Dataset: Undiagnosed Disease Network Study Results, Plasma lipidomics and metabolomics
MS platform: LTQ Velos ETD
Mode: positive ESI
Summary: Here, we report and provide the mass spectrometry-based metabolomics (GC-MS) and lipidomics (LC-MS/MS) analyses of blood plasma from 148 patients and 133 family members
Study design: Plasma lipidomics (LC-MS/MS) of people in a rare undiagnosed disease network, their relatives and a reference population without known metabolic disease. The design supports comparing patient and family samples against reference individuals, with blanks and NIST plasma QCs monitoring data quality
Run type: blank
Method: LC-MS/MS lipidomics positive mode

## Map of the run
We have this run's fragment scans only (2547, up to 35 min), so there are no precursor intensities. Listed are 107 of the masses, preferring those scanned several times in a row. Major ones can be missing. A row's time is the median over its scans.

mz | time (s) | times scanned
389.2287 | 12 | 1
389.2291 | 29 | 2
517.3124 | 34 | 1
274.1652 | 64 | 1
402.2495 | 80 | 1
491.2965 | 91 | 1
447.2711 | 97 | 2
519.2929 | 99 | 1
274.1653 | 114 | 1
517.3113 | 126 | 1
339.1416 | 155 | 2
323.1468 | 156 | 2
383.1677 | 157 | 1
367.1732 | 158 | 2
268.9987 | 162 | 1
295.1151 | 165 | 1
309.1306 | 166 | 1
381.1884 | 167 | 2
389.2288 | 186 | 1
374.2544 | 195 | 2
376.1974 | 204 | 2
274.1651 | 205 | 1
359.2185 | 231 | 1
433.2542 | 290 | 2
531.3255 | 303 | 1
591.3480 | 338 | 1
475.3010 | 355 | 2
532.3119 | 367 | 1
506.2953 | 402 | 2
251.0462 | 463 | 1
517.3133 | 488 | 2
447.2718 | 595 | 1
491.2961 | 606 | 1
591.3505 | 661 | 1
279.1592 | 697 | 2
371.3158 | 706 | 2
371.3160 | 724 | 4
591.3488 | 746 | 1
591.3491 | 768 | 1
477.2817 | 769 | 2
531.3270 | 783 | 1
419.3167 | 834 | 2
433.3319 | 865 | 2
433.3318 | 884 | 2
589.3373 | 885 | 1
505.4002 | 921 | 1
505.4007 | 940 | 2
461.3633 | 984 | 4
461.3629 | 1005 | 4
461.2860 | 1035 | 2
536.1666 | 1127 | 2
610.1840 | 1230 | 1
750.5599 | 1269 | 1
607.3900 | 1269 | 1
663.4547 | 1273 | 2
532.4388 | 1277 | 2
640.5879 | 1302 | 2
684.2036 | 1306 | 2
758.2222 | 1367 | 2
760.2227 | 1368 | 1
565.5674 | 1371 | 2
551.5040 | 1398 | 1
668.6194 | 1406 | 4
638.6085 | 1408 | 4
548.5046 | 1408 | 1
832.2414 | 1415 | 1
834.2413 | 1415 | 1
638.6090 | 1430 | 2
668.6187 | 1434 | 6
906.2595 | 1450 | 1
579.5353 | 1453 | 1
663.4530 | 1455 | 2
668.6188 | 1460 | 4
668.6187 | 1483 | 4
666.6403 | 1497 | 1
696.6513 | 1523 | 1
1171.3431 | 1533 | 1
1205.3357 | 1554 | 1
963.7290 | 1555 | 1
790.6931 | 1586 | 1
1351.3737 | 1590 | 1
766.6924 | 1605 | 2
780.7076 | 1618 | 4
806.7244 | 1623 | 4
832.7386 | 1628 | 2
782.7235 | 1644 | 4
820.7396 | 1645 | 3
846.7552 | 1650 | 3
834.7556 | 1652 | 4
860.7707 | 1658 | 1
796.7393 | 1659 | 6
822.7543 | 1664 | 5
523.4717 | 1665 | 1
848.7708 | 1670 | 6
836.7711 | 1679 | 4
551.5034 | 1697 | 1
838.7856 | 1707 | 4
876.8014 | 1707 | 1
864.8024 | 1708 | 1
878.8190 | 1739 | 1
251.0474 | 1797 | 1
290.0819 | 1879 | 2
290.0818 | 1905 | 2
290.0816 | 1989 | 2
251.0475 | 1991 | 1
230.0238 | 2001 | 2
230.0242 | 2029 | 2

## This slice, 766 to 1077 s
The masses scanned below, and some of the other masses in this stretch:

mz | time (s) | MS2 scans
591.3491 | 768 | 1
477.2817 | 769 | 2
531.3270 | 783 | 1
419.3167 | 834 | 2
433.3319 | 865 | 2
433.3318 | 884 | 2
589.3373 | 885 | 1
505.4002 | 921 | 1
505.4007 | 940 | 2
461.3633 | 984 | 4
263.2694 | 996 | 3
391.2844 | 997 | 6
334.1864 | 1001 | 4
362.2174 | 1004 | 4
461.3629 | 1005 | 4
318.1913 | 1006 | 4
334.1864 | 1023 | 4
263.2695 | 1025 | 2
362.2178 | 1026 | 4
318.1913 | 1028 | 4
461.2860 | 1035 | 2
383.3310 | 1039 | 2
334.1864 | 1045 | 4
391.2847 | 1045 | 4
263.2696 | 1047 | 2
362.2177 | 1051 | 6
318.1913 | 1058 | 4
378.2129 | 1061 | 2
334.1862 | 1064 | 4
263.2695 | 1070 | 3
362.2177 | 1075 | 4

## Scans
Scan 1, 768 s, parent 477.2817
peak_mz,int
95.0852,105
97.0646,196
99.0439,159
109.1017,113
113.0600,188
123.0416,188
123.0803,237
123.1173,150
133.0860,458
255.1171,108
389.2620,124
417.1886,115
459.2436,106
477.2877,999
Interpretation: Low-mass fragments fit 133.0860 C6H13O3+, 123.1173 C9H15+, 123.0803 C8H11O+, 113.0600 C6H9O2+, 109.1017 C8H13+, 99.0439 C5H7O2+, 97.0646 C6H9O+, 95.0852 C7H11+. Commonly read as 133.0860 (polyethylene glycol unit), though other structures fit.

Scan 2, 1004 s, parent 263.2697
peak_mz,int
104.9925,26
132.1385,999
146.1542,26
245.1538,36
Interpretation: Best ion formula, uncertain: C14H35N2O2+.
Peaks: 132.1385 C7H18NO+

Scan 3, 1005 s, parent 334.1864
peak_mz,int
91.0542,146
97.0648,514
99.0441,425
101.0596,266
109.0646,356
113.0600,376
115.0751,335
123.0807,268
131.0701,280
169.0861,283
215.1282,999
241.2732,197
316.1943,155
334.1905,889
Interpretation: Best ion formula, uncertain: C15H28NO7+. This spectrum alone may not be enough to confirm it.
Peaks: 91.0542 C7H7+; 97.0648 C6H9O+; 99.0441 C5H7O2+; 101.0596 C5H9O2+; 109.0646 C7H9O+; 113.0600 C6H9O2+; 115.0751 C6H11O2+; 123.0807 C8H11O+; 131.0701 C6H11O3+; 169.0861 C9H13O3+; 215.1282 C11H19O4+

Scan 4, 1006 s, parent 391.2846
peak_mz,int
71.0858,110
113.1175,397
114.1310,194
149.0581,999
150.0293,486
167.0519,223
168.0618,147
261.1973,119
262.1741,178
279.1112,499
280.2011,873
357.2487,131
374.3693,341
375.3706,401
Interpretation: Best ion formula, uncertain: C24H39O4+. Some main peaks are unassigned, so the spectrum may be mixed.

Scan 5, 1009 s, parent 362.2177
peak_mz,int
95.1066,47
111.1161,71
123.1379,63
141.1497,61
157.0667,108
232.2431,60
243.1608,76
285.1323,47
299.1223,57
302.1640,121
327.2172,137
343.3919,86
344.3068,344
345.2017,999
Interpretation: The ion is C17H32NO7+. A better scan would help confirm this.

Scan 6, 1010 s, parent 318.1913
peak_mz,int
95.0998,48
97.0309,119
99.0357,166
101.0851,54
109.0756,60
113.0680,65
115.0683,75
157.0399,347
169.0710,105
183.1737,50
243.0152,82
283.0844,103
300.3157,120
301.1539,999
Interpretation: The ion is C15H28NO6+. A better scan would help confirm this.

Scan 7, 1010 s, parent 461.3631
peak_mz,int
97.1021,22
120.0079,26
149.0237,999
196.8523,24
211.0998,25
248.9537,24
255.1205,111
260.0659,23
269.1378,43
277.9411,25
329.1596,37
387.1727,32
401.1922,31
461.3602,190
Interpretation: Ion C29H49O4+, likely [M+H]+ of C29H48O4; structure open. Class: Benzene and substituted derivatives. A better scan would help confirm this.
Structure candidates for C29H48O4 [M+H]+, most likely first: 0.13 1-O-decyl 2-O-undecyl benzene-1,2-dicarboxylate, CCCCCCCCCCCOC(=O)c1ccccc1C(=O)OCCCCCCCCCC; 0.08 2-henicosoxycarbonylbenzoic acid, CCCCCCCCCCCCCCCCCCCCCOC(=O)c1ccccc1C(=O)O; 0.79 something else
Peaks: 149.0237 C8H5O3+; 461.3602 precursor

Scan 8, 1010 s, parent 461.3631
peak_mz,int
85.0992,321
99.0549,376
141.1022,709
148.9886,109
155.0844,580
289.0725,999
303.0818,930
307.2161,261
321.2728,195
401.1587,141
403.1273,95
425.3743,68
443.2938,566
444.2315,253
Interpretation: Best ion formula, uncertain: C29H49O4+. A better scan would help confirm this. Some main peaks are unassigned, so the spectrum may be mixed.

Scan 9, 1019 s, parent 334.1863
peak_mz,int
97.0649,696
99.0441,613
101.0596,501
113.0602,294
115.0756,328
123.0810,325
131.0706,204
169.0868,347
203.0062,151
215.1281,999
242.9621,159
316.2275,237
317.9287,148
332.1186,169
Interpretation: Best ion formula, uncertain: C15H28NO7+. This spectrum alone may not be enough to confirm it.
Peaks: 97.0649 C6H9O+; 99.0441 C5H7O2+; 101.0596 C5H9O2+; 113.0602 C6H9O2+; 115.0756 C6H11O2+; 123.0810 C8H11O+; 131.0706 C6H11O3+; 169.0868 C9H13O3+; 215.1281 C11H19O4+

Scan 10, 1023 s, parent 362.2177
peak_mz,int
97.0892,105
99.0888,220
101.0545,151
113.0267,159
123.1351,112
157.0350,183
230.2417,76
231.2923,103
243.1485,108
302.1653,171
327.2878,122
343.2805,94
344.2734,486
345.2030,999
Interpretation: The ion is C17H32NO7+. A better scan would help confirm this.

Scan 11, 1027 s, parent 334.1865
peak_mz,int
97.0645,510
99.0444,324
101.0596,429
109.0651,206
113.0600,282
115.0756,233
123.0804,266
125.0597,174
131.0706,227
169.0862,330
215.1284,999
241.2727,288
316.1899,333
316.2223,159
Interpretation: Best ion formula, uncertain: C15H28NO7+. This spectrum alone may not be enough to confirm it.
Peaks: 97.0645 C6H9O+; 99.0444 C5H7O2+; 101.0596 C5H9O2+; 109.0651 C7H9O+; 113.0600 C6H9O2+; 115.0756 C6H11O2+; 123.0804 C8H11O+; 125.0597 C7H9O2+; 131.0706 C6H11O3+; 169.0862 C9H13O3+; 215.1284 C11H19O4+

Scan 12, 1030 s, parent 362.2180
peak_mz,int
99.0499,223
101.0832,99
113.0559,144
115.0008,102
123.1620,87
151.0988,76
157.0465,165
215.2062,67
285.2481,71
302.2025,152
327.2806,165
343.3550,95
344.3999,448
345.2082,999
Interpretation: The ion is C17H32NO7+. A better scan would help confirm this.

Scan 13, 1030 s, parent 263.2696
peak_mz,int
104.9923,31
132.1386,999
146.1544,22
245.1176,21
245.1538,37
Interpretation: Best ion formula, uncertain: C14H35N2O2+.
Peaks: 132.1386 C7H18NO+

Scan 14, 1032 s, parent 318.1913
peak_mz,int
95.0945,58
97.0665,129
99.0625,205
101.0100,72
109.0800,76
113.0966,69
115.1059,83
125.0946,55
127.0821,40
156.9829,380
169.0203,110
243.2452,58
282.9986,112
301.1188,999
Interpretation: The ion is C15H28NO6+. A better scan would help confirm this. Some main peaks are unassigned, so the spectrum may be mixed.

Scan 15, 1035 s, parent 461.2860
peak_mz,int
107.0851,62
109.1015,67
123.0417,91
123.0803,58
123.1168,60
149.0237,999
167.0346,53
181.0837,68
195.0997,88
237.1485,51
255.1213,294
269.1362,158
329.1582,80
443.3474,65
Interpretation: Low-mass fragments fit 123.1168 C9H15+, 123.0803 C8H11O+, 109.1015 C8H13+, 107.0851 C8H11+.

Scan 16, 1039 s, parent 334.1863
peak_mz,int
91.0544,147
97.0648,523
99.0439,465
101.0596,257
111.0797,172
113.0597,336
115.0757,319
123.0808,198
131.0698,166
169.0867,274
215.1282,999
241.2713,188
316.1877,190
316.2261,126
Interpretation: Best ion formula, uncertain: C15H28NO7+. This spectrum alone may not be enough to confirm it.
Peaks: 91.0544 C7H7+; 97.0648 C6H9O+; 99.0439 C5H7O2+; 101.0596 C5H9O2+; 111.0797 C7H11O+; 113.0597 C6H9O2+; 115.0757 C6H11O2+; 123.0808 C8H11O+; 131.0698 C6H11O3+; 169.0867 C9H13O3+; 215.1282 C11H19O4+

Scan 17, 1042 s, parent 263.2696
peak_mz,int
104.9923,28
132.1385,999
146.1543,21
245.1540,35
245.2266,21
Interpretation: Best ion formula, uncertain: C14H35N2O2+.
Peaks: 132.1385 C7H18NO+

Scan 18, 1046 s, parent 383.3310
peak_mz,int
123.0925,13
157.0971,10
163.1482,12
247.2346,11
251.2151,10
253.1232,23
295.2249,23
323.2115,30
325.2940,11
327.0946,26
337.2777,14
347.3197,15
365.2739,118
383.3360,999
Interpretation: Low-mass fragments fit 163.1482 C12H19+, 157.0971 C7H13N2O2+.

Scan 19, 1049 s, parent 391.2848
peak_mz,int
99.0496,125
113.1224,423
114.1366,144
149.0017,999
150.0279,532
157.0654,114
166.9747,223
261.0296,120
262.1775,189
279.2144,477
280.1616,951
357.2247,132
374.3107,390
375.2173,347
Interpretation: Best ion formula, uncertain: C24H39O4+. Some main peaks are unassigned, so the spectrum may be mixed.

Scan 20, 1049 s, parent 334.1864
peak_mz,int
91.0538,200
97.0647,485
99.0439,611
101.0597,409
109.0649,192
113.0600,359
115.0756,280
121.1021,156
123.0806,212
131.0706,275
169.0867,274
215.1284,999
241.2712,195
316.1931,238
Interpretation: Best ion formula, uncertain: C15H28NO7+. This spectrum alone may not be enough to confirm it.
Peaks: 91.0538 C7H7+; 97.0647 C6H9O+; 99.0439 C5H7O2+; 101.0597 C5H9O2+; 109.0649 C7H9O+; 113.0600 C6H9O2+; 115.0756 C6H11O2+; 121.1021 C9H13+; 123.0806 C8H11O+; 131.0706 C6H11O3+; 169.0867 C9H13O3+; 215.1284 C11H19O4+

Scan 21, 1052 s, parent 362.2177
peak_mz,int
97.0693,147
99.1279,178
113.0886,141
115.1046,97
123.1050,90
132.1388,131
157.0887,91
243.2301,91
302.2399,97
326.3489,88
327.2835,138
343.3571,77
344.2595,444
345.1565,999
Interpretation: The ion is C17H32NO7+. A better scan would help confirm this.

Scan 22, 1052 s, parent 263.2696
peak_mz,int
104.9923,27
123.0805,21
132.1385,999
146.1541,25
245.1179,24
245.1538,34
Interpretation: Best ion formula, uncertain: C14H35N2O2+.
Peaks: 132.1385 C7H18NO+

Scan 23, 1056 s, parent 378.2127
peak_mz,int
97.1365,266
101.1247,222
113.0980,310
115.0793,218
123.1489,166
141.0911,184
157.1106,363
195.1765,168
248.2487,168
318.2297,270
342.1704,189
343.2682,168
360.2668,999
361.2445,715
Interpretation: Best ion formula, uncertain: C17H32NO8+. A better scan would help confirm this.

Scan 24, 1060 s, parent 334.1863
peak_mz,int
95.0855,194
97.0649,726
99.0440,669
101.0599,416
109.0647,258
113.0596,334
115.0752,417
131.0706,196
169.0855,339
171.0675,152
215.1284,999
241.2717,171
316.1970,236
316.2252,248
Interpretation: Best ion formula, uncertain: C15H28NO7+. This spectrum alone may not be enough to confirm it.
Peaks: 95.0855 C7H11+; 97.0649 C6H9O+; 99.0440 C5H7O2+; 101.0599 C5H9O2+; 109.0647 C7H9O+; 113.0596 C6H9O2+; 115.0752 C6H11O2+; 131.0706 C6H11O3+; 169.0855 C9H13O3+; 171.0675 C11H9NO+•; 215.1284 C11H19O4+

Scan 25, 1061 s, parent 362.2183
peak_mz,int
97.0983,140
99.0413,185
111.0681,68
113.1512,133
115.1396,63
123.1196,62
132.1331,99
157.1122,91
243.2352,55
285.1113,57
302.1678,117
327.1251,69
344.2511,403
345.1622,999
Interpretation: The ion is C17H32NO7+. A better scan would help confirm this.

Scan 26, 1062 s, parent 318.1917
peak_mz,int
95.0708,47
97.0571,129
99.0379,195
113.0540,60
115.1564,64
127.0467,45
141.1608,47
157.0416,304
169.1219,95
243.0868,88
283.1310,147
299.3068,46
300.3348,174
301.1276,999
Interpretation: The ion is C15H28NO6+. A better scan would help confirm this. Some main peaks are unassigned, so the spectrum may be mixed.

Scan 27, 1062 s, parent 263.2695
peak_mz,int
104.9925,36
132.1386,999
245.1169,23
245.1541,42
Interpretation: Best ion formula, uncertain: C14H35N2O2+.
Peaks: 132.1386 C7H18NO+

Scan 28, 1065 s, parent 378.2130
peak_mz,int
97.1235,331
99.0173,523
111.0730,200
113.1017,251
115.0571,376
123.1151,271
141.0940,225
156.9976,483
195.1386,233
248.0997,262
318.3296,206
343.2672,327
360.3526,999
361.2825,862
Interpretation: Best ion formula, uncertain: C17H32NO8+. A better scan would help confirm this.

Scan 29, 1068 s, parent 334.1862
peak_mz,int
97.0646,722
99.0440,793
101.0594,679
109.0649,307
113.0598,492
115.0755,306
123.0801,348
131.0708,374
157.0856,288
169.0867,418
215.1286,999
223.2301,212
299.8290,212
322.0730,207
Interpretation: Best ion formula, uncertain: C15H28NO7+. This spectrum alone may not be enough to confirm it.
Peaks: 97.0646 C6H9O+; 99.0440 C5H7O2+; 101.0594 C5H9O2+; 109.0649 C7H9O+; 113.0598 C6H9O2+; 115.0755 C6H11O2+; 123.0801 C8H11O+; 131.0708 C6H11O3+; 157.0856 C8H13O3+; 169.0867 C9H13O3+; 215.1286 C11H19O4+

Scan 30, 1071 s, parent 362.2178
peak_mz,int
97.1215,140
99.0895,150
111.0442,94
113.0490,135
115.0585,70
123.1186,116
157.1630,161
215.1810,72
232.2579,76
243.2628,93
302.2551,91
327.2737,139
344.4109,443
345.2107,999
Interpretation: The ion is C17H32NO7+. A better scan would help confirm this.

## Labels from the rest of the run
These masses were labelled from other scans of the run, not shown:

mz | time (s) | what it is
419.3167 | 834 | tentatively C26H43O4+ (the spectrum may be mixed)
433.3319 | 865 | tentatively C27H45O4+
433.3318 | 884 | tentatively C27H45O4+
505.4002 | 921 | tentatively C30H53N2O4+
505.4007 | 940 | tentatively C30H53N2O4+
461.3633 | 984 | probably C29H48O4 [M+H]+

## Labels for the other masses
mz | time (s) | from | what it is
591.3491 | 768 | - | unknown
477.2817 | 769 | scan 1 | unknown
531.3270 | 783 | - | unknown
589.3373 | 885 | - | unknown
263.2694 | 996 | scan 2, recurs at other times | tentatively C14H35N2O2+ (perhaps background, or a peak's tail)
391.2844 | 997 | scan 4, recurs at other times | tentatively C24H39O4+ (the spectrum may be mixed) (perhaps background, or a peak's tail)
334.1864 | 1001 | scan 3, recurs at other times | tentatively C15H28NO7+ (perhaps background, or a peak's tail)
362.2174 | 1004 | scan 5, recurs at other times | probably C17H32NO7+ (perhaps background, or a peak's tail)
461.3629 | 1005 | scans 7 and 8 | probably C29H48O4 [M+H]+
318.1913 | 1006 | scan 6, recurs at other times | probably C15H28NO6+ (perhaps background, or a peak's tail)
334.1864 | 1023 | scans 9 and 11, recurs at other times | tentatively C15H28NO7+ (perhaps background, or a peak's tail)
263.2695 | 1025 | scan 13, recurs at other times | tentatively C14H35N2O2+ (perhaps background, or a peak's tail)
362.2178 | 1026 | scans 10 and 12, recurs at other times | probably C17H32NO7+ (perhaps background, or a peak's tail)
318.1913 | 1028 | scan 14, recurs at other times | probably C15H28NO6+ (the spectrum may be mixed) (perhaps background, or a peak's tail)
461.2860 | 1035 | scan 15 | unknown
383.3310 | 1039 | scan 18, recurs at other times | unknown (perhaps background, or a peak's tail)
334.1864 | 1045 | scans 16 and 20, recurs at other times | tentatively C15H28NO7+ (perhaps background, or a peak's tail)
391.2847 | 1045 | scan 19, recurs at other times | tentatively C24H39O4+ (the spectrum may be mixed) (perhaps background, or a peak's tail)
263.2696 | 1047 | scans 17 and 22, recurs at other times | tentatively C14H35N2O2+ (perhaps background, or a peak's tail)
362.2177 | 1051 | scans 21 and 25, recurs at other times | probably C17H32NO7+ (perhaps background, or a peak's tail)
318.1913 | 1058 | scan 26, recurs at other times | probably C15H28NO6+ (the spectrum may be mixed) (perhaps background, or a peak's tail)
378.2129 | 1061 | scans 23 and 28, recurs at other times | tentatively C17H32NO8+ (perhaps background, or a peak's tail)
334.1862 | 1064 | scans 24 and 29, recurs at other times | tentatively C15H28NO7+ (perhaps background, or a peak's tail)
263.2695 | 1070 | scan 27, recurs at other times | tentatively C14H35N2O2+ (perhaps background, or a peak's tail)
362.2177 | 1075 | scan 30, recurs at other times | probably C17H32NO7+ (perhaps background, or a peak's tail)